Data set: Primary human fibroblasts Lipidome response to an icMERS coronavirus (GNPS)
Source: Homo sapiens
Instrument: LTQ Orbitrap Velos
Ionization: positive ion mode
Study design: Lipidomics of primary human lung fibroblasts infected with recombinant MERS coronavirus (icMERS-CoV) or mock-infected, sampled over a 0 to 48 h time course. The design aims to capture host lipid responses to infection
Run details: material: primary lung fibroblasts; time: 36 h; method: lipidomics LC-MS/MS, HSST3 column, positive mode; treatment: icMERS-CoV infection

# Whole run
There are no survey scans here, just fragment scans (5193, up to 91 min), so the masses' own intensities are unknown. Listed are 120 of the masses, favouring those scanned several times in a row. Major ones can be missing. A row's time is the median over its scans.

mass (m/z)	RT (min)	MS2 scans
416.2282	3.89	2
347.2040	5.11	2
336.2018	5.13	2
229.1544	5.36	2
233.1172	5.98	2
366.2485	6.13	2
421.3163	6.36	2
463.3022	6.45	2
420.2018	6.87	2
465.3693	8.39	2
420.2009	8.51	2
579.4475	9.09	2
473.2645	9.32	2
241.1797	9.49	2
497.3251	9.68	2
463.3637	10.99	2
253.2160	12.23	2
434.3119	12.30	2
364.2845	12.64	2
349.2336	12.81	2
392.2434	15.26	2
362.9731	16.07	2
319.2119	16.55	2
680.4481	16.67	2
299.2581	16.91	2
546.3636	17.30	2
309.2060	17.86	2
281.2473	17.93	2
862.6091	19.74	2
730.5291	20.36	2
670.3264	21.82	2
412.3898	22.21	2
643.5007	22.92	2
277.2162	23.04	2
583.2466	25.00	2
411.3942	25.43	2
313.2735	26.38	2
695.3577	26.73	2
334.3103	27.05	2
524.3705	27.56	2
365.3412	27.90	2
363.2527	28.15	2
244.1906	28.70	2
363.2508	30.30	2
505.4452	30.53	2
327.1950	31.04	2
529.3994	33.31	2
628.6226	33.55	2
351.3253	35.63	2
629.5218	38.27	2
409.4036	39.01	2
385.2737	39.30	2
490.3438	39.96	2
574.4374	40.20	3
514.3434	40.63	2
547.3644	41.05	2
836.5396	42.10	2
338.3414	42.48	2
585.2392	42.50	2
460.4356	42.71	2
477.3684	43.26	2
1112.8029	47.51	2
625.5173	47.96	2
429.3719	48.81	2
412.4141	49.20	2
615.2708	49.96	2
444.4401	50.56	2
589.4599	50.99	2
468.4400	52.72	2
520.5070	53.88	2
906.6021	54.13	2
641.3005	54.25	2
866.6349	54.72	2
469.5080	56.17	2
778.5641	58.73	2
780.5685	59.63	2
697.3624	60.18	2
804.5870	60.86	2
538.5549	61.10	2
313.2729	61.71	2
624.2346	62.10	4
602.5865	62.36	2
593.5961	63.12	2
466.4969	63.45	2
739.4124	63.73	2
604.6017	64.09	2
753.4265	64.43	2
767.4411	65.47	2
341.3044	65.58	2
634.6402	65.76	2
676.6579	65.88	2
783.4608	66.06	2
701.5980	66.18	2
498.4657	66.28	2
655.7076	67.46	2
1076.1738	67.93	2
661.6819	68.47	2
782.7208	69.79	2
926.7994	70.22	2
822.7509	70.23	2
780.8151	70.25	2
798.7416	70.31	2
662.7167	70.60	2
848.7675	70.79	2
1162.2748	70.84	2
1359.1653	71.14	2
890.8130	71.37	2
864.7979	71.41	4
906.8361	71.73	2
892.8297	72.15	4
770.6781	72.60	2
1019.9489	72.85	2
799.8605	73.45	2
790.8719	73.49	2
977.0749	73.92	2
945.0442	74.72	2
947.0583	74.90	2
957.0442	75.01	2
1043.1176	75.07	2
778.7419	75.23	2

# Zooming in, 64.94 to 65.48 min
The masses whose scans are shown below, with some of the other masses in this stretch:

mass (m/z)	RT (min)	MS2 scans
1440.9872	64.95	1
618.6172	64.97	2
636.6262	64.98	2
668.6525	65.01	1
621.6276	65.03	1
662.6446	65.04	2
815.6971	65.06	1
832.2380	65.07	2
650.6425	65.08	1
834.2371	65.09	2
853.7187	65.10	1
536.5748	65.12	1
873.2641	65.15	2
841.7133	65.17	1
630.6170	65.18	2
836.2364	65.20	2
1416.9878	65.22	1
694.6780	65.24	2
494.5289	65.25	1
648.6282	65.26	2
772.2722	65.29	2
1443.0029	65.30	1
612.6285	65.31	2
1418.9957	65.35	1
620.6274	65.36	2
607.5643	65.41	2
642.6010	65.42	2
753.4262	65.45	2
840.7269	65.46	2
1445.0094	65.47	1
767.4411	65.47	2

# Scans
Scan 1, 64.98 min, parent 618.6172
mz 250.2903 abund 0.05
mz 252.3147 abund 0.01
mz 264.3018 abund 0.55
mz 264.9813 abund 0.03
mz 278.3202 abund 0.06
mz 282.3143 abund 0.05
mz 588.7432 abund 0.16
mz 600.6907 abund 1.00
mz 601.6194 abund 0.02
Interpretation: Composition C41H80NO2+; not identified further. This scan alone may not settle the call. Much of the strong signal is not assigned to this ion.

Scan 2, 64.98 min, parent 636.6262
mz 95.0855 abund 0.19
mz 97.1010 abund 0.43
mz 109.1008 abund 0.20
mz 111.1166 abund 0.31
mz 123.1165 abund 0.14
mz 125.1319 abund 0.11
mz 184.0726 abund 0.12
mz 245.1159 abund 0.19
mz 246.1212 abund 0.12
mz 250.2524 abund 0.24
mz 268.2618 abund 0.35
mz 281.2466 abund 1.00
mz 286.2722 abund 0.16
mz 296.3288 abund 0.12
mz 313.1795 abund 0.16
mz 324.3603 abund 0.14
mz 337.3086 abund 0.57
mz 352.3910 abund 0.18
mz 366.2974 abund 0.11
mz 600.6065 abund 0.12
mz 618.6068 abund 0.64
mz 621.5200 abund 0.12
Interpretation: Lipid Cer 41:1;O2 (C41H81NO3, [M+H]+); chains and positions are not fixed. Confidence 0.91.
Fragment ions: 600.6065: C41H78NO+ loss of 2 H2O; 352.3910: C24H50N+; 337.3086: C22H41O2+; 324.3603: C22H46N+; 296.3288: C20H42N+; 286.2722: C17H36NO2+; 281.2466: C18H33O2+; 268.2618: C17H34NO+; 250.2524: C17H32N+; 125.1319: C9H17+; 123.1165: C9H15+; 111.1166: C8H15+; 109.1008: C8H13+; 97.1010: C7H13+; 95.0855: C7H11+

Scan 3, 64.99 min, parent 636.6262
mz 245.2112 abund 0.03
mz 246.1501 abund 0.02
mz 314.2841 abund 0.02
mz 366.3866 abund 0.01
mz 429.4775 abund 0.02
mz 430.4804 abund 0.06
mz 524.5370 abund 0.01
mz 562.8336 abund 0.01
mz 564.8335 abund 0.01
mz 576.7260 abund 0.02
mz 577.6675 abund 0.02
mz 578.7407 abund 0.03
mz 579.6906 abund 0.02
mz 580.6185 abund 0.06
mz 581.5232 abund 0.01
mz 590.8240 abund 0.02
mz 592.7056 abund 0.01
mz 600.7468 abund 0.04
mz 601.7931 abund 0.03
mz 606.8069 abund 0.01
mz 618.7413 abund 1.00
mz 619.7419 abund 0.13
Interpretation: Composition C41H82NO3+; not identified further. This scan alone may not settle the call.

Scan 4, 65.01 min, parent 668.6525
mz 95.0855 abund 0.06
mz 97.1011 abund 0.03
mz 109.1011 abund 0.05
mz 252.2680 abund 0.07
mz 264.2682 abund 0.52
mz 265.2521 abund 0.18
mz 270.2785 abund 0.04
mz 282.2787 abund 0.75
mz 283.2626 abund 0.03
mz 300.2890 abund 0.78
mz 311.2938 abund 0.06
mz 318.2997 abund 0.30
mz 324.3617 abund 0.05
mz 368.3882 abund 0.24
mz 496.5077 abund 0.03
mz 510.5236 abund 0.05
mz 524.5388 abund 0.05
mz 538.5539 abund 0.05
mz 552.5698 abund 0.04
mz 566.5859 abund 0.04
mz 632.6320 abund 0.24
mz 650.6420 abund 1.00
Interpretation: Probably Cer 42:0;O3, C42H85NO4, as [M+H]+. Confidence 0.71.
Fragment ions: 650.6420: C42H84NO3+ loss of H2O; 632.6320: C42H82NO2+ loss of 2 H2O; 552.5698: C36H74NO2+; 538.5539: C35H72NO2+; 524.5388: C34H70NO2+; 510.5236: C33H68NO2+; 368.3882: C24H50NO+; 324.3617: C22H46N+; 318.2997: C18H40NO3+; 311.2938: C20H39O2+; 300.2890: C18H38NO2+; 282.2787: C18H36NO+; 265.2521: C18H33O+; 264.2682: C18H34N+; 252.2680: C17H34N+; 109.1011: C8H13+; 95.0855: C7H11+

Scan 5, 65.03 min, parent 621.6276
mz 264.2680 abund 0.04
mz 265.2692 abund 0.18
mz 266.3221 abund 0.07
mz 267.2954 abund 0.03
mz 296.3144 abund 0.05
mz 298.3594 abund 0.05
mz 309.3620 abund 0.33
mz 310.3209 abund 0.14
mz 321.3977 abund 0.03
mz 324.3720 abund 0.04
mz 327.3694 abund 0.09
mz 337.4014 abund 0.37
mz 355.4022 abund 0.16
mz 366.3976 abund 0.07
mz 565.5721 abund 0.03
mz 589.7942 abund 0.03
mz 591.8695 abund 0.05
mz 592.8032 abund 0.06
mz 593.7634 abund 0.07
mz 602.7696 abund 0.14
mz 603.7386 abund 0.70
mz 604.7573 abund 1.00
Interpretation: Best ion formula, uncertain: C40H81N2O2+. This scan alone may not settle the call.

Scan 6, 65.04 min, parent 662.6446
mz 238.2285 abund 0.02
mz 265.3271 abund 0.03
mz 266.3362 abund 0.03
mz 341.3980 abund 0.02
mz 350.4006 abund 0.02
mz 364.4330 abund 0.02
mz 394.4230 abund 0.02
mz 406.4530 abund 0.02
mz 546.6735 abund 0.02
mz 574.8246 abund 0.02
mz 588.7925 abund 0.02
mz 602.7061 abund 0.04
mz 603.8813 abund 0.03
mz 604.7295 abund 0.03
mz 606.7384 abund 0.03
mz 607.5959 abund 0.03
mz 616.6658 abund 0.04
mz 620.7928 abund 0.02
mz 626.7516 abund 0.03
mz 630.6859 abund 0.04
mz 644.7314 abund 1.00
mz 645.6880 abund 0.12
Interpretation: Composition C43H84NO3+; not identified further. This scan alone may not settle the call.

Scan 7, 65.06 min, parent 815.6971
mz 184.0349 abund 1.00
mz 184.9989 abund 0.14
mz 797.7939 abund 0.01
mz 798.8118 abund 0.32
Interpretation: Best ion formula, uncertain: C47H96N2O6P+.

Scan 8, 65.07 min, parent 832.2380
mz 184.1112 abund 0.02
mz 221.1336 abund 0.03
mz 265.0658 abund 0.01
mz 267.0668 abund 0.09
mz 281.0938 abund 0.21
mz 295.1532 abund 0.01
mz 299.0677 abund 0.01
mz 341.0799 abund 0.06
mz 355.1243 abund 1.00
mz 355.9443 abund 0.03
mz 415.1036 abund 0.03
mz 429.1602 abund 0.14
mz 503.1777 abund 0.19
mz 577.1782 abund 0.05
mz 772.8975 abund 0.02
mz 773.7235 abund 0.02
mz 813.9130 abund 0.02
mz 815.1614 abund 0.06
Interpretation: Likely siloxane background ion. This scan alone may not settle the call. Confidence 0.93.

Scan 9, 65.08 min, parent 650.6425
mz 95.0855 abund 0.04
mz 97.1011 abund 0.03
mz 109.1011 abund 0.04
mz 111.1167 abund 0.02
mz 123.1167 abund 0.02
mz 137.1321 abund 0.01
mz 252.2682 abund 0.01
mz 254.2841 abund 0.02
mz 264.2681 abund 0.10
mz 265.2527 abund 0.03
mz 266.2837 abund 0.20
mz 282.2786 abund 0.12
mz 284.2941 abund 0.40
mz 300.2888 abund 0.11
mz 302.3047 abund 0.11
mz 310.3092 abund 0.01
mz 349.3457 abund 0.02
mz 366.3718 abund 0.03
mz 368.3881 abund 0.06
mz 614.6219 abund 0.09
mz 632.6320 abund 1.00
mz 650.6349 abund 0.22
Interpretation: Ion C42H84NO3+, likely [M+H]+ of C42H83NO3; structure open. Confidence 0.98. Likely class: Sphingolipids.
Fragment ions: 632.6320: C42H82NO2+ loss of H2O; 614.6219: C42H80NO+ loss of 2 H2O; 368.3881: C24H50NO+; 302.3047: C18H40NO2+; 300.2888: C18H38NO2+; 284.2941: C18H38NO+; 282.2786: C18H36NO+; 266.2837: C18H36N+; 264.2681: C18H34N+; 95.0855: C7H11+

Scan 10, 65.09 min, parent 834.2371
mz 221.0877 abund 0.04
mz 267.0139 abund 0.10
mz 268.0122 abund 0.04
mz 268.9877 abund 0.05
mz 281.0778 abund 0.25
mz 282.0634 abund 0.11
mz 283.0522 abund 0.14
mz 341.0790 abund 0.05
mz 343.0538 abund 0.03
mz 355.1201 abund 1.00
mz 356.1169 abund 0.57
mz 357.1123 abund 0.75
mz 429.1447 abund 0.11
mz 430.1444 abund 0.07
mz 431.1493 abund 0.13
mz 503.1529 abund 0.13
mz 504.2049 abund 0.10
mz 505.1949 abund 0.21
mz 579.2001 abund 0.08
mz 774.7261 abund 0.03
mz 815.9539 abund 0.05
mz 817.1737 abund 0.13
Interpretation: Likely siloxane background ion. This scan alone may not settle the call. Confidence 0.93.

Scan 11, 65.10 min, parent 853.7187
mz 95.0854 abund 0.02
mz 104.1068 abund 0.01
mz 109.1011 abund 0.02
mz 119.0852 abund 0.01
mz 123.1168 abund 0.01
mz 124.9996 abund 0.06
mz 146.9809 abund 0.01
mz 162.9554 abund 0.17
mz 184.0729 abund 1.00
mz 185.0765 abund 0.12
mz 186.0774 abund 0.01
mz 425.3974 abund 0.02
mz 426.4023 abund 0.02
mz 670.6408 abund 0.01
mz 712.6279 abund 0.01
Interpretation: Level 4: C50H98N2O6P+.
Fragment ions: 184.0729: C5H15NO4P+; 124.9996: C2H6O4P+

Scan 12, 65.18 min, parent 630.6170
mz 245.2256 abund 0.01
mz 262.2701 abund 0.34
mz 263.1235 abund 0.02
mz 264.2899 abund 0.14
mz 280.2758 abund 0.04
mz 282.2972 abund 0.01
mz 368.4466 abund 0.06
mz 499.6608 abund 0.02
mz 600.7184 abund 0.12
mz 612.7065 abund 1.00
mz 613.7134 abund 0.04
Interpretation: Composition C42H80NO2+; not identified further. This scan alone may not settle the call. Much of the strong signal is not assigned to this ion.

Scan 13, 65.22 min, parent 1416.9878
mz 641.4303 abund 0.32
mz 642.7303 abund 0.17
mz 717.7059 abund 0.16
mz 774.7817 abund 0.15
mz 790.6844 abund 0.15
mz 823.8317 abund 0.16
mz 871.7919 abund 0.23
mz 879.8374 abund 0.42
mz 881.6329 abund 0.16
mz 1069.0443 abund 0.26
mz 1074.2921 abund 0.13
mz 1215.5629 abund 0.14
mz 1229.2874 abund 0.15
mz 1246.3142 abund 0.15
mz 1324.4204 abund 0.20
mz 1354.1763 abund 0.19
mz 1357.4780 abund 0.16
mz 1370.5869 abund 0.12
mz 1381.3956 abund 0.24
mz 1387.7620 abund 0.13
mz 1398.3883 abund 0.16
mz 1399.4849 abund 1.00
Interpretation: Best ion formula, uncertain: C77H144NO17P2+. This scan alone may not settle the call. Much of the strong signal is not assigned to this ion.

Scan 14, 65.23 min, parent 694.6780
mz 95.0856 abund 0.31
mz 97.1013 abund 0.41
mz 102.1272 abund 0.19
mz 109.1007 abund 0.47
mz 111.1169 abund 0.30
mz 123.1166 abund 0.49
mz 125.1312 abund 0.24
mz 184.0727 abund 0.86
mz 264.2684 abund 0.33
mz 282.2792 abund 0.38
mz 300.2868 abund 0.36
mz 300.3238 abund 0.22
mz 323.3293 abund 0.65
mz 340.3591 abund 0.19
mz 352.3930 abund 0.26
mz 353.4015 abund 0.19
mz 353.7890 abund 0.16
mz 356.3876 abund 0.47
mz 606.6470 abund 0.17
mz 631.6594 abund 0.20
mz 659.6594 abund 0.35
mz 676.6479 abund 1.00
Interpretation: Small ions: 125.1312 C9H17+, 123.1166 C9H15+, 111.1169 C8H15+, 109.1007 C8H13+, 102.1272 C6H16N+, 97.1013 C7H13+, 95.0856 C7H11+. No confident formula. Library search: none.

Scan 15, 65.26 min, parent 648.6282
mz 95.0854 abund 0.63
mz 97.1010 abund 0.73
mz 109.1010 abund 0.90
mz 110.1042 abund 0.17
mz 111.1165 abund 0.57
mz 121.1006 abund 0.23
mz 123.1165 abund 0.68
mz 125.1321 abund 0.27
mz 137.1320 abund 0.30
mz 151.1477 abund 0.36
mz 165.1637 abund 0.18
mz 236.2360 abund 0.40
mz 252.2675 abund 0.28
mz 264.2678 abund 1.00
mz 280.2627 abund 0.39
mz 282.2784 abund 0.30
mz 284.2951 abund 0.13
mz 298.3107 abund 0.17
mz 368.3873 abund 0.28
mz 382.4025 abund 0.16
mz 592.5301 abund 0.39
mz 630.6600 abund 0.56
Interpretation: Fragments are those of a ceramide. Mass fits Cer 42:2;O2, C42H81NO3, as [M+H]+.
Fragment ions: 382.4025: C25H52NO+; 368.3873: C24H50NO+; 298.3107: C19H40NO+; 284.2951: C18H38NO+; 282.2784: C18H36NO+; 280.2627: C18H34NO+; 264.2678: C18H34N+; 252.2675: C17H34N+; 236.2360: C16H30N+; 165.1637: C12H21+; 151.1477: C11H19+; 137.1320: C10H17+; 125.1321: C9H17+; 123.1165: C9H15+; 121.1006: C9H13+; 111.1165: C8H15+; 109.1010: C8H13+; 97.1010: C7H13+; 95.0854: C7H11+

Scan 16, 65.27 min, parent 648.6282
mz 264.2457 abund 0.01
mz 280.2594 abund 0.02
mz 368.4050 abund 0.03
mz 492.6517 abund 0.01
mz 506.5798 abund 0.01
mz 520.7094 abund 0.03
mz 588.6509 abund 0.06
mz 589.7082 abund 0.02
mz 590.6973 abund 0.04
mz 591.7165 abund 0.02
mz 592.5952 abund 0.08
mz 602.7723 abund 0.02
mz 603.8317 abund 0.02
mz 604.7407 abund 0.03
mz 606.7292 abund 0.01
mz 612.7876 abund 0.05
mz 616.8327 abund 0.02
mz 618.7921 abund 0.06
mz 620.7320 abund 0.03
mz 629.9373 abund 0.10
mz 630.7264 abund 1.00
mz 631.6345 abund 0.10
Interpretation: Best ion formula, uncertain: C42H82NO3+. This ion alone may not settle the call.

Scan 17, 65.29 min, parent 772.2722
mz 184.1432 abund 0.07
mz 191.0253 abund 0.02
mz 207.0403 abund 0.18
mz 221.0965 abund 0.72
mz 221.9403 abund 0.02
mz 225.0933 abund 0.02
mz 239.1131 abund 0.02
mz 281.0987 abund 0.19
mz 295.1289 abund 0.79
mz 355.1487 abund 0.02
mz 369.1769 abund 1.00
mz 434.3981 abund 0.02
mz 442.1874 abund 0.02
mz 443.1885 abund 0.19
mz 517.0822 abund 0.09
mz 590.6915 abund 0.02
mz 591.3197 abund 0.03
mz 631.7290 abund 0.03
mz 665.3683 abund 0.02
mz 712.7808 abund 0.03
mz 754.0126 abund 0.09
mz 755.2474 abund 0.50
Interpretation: Likely siloxane background ion. This scan alone may not settle the call. Confidence 0.93.

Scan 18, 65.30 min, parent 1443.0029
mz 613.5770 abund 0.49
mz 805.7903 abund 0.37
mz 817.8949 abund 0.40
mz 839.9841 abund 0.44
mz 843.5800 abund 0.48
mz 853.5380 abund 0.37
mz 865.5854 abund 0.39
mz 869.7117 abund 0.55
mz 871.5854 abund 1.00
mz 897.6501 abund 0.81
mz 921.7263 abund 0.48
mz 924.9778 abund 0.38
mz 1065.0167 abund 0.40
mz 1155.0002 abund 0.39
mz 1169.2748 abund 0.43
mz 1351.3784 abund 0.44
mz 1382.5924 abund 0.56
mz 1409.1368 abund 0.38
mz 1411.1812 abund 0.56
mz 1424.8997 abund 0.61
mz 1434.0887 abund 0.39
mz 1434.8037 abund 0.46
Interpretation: Best ion formula, uncertain: C79H146NO17P2+. This scan alone may not settle the call. Much of the strong signal is not assigned to this ion.

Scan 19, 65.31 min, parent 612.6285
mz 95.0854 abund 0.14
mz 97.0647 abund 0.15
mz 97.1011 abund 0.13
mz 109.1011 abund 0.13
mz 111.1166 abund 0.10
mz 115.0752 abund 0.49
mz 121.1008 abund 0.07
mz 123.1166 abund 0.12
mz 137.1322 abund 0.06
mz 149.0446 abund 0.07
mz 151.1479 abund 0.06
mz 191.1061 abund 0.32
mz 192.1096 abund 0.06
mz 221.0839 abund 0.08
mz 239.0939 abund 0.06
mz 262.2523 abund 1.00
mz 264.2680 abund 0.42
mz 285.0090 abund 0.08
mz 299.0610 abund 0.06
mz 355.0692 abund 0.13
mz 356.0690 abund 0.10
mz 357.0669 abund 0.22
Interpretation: Small ions: 151.1479 C11H19+, 137.1322 C10H17+, 123.1166 C9H15+, 121.1008 C9H13+, 111.1166 C8H15+, 109.1011 C8H13+, 97.1011 C7H13+, 95.0854 C7H11+. Candidate ion formulas, none certain: C39H82NO3+, score 0.19. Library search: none.

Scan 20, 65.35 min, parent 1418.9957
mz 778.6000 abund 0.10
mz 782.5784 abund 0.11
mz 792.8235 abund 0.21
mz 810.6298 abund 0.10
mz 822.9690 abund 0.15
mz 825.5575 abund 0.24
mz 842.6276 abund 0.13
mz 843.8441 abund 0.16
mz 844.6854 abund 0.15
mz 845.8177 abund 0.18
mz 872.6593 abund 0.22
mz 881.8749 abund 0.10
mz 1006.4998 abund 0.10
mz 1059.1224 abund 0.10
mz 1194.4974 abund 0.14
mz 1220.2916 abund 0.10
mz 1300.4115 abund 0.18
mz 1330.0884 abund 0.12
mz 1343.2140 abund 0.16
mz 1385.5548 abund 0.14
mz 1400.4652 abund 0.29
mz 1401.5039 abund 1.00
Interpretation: Best ion formula, uncertain: C77H144NO17P2+. What was isolated is the M+2 isotope of that ion.

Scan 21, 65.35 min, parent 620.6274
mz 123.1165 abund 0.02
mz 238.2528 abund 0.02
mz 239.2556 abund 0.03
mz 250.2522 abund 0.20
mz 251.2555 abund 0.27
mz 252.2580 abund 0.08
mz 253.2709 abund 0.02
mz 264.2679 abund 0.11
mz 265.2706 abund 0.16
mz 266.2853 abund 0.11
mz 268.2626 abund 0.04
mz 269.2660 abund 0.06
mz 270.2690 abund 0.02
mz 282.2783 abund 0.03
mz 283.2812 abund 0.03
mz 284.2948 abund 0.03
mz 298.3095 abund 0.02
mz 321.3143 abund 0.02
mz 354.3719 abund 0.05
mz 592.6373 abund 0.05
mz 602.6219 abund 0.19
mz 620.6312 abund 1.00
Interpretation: Best ion formula, uncertain: C41H82NO2+. This scan alone may not settle the call. Confidence 0.55.
Fragment ions: 620.6312: C41H82NO2+ precursor; 602.6219: C41H80NO+ loss of H2O; 592.6373: C40H82NO+ loss of CO; 354.3719: C23H48NO+; 321.3143: C22H41O+; 298.3095: C19H40NO+; 284.2948: C18H38NO+; 282.2783: C18H36NO+; 268.2626: C17H34NO+; 266.2853: C18H36N+; 264.2679: C18H34N+; 250.2522: C17H32N+; 238.2528: C16H32N+; 123.1165: C9H15+

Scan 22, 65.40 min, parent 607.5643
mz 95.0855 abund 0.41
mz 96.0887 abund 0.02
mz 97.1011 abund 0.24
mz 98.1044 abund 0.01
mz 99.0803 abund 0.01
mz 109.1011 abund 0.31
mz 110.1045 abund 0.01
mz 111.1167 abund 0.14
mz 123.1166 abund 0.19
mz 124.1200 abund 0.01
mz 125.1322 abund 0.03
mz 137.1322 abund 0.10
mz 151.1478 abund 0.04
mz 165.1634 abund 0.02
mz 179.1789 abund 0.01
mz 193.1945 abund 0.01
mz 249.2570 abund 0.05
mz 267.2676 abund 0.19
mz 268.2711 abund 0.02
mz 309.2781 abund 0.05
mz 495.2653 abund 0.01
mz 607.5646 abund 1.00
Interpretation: Composition C39H75O4+; not identified further. Confidence 1.00. Likely class: Glycerolipids.
Fragment ions: 607.5646: C39H75O4+ precursor; 309.2781: C20H37O2+; 267.2676: C18H35O+; 249.2570: C18H33+; 165.1634: C12H21+; 151.1478: C11H19+; 137.1322: C10H17+; 125.1322: C9H17+; 123.1166: C9H15+; 111.1167: C8H15+; 109.1011: C8H13+; 97.1011: C7H13+; 95.0855: C7H11+

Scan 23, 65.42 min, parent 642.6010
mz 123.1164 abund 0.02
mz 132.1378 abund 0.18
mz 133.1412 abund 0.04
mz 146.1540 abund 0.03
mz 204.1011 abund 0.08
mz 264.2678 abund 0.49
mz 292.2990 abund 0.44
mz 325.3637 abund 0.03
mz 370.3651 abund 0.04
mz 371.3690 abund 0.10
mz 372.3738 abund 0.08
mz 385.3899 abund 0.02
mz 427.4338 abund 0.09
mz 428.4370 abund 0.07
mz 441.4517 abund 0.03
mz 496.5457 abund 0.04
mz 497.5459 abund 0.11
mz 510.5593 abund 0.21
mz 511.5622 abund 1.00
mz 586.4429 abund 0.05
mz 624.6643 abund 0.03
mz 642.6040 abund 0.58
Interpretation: Best ion formula, uncertain: C39H80NO5+. Confidence 0.73.
Fragment ions: 642.6040: C39H80NO5+ precursor; 510.5593: C34H72NO+; 496.5457: C33H70NO+; 370.3651: C23H48NO2+; 292.2990: C20H38N+; 264.2678: C18H34N+; 132.1378: C7H18NO+

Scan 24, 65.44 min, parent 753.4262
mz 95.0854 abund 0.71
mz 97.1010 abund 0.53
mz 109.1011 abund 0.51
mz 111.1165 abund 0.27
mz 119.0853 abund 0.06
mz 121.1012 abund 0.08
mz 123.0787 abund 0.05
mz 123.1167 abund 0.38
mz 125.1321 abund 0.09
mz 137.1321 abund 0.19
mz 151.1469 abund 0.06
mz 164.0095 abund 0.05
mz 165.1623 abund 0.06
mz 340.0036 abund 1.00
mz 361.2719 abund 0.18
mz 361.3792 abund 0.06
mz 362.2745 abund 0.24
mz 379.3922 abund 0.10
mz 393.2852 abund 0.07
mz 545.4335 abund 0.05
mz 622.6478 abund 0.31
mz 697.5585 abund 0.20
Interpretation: Small ions: 137.1321 C10H17+, 125.1321 C9H17+, 123.1167 C9H15+, 121.1012 C9H13+, 119.0853 C9H11+, 111.1165 C8H15+, 109.1011 C8H13+, 97.1010 C7H13+, 95.0854 C7H11+. No confident formula. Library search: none.

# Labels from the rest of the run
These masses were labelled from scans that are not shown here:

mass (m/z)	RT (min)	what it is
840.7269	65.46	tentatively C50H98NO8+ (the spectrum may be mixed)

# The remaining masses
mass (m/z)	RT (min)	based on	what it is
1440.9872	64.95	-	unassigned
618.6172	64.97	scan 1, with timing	probably [M+H-H2O]+ of the molecule that gives 636.6262 (Cer 41:1;O2)
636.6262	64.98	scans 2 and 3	Cer 41:1;O2, C41H81NO3 [M+H]+
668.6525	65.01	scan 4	likely Cer 42:0;O3, C42H85NO4 [M+H]+
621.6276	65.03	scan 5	tentatively C40H81N2O2+
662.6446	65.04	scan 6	probably C43H84NO3+
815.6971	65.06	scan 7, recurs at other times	tentatively C47H96N2O6P+ (perhaps background, or a peak's tail)
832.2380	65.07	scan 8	probably a siloxane background ion
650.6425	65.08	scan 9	probably C42H83NO3 [M+H]+
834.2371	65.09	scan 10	probably a siloxane background ion
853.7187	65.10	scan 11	C50H98N2O6P+
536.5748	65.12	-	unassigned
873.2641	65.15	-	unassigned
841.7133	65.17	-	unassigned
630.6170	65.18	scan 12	probably C42H80NO2+ (the spectrum may be mixed)
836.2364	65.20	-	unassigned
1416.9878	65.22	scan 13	tentatively C77H144NO17P2+ (the spectrum may be mixed)
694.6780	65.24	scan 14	unassigned
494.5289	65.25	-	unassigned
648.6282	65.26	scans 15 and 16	Cer 42:2;O2, C42H81NO3 [M+H]+
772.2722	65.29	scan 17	probably a siloxane background ion
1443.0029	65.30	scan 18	tentatively C79H146NO17P2+ (the spectrum may be mixed)
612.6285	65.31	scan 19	unassigned
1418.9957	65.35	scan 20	perhaps an isotope peak of C77H144NO17P2+
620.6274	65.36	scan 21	tentatively C41H82NO2+
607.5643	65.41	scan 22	C39H75O4+
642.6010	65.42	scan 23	tentatively C39H80NO5+
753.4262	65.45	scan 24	unassigned
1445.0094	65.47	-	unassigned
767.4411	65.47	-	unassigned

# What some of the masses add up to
- At 64.98 min, 2 masses probably come from one molecule, Cer 41:1;O2 (C41H81NO3): 636.6262 [M+H]+ and 618.6172 [M+H-H2O]+.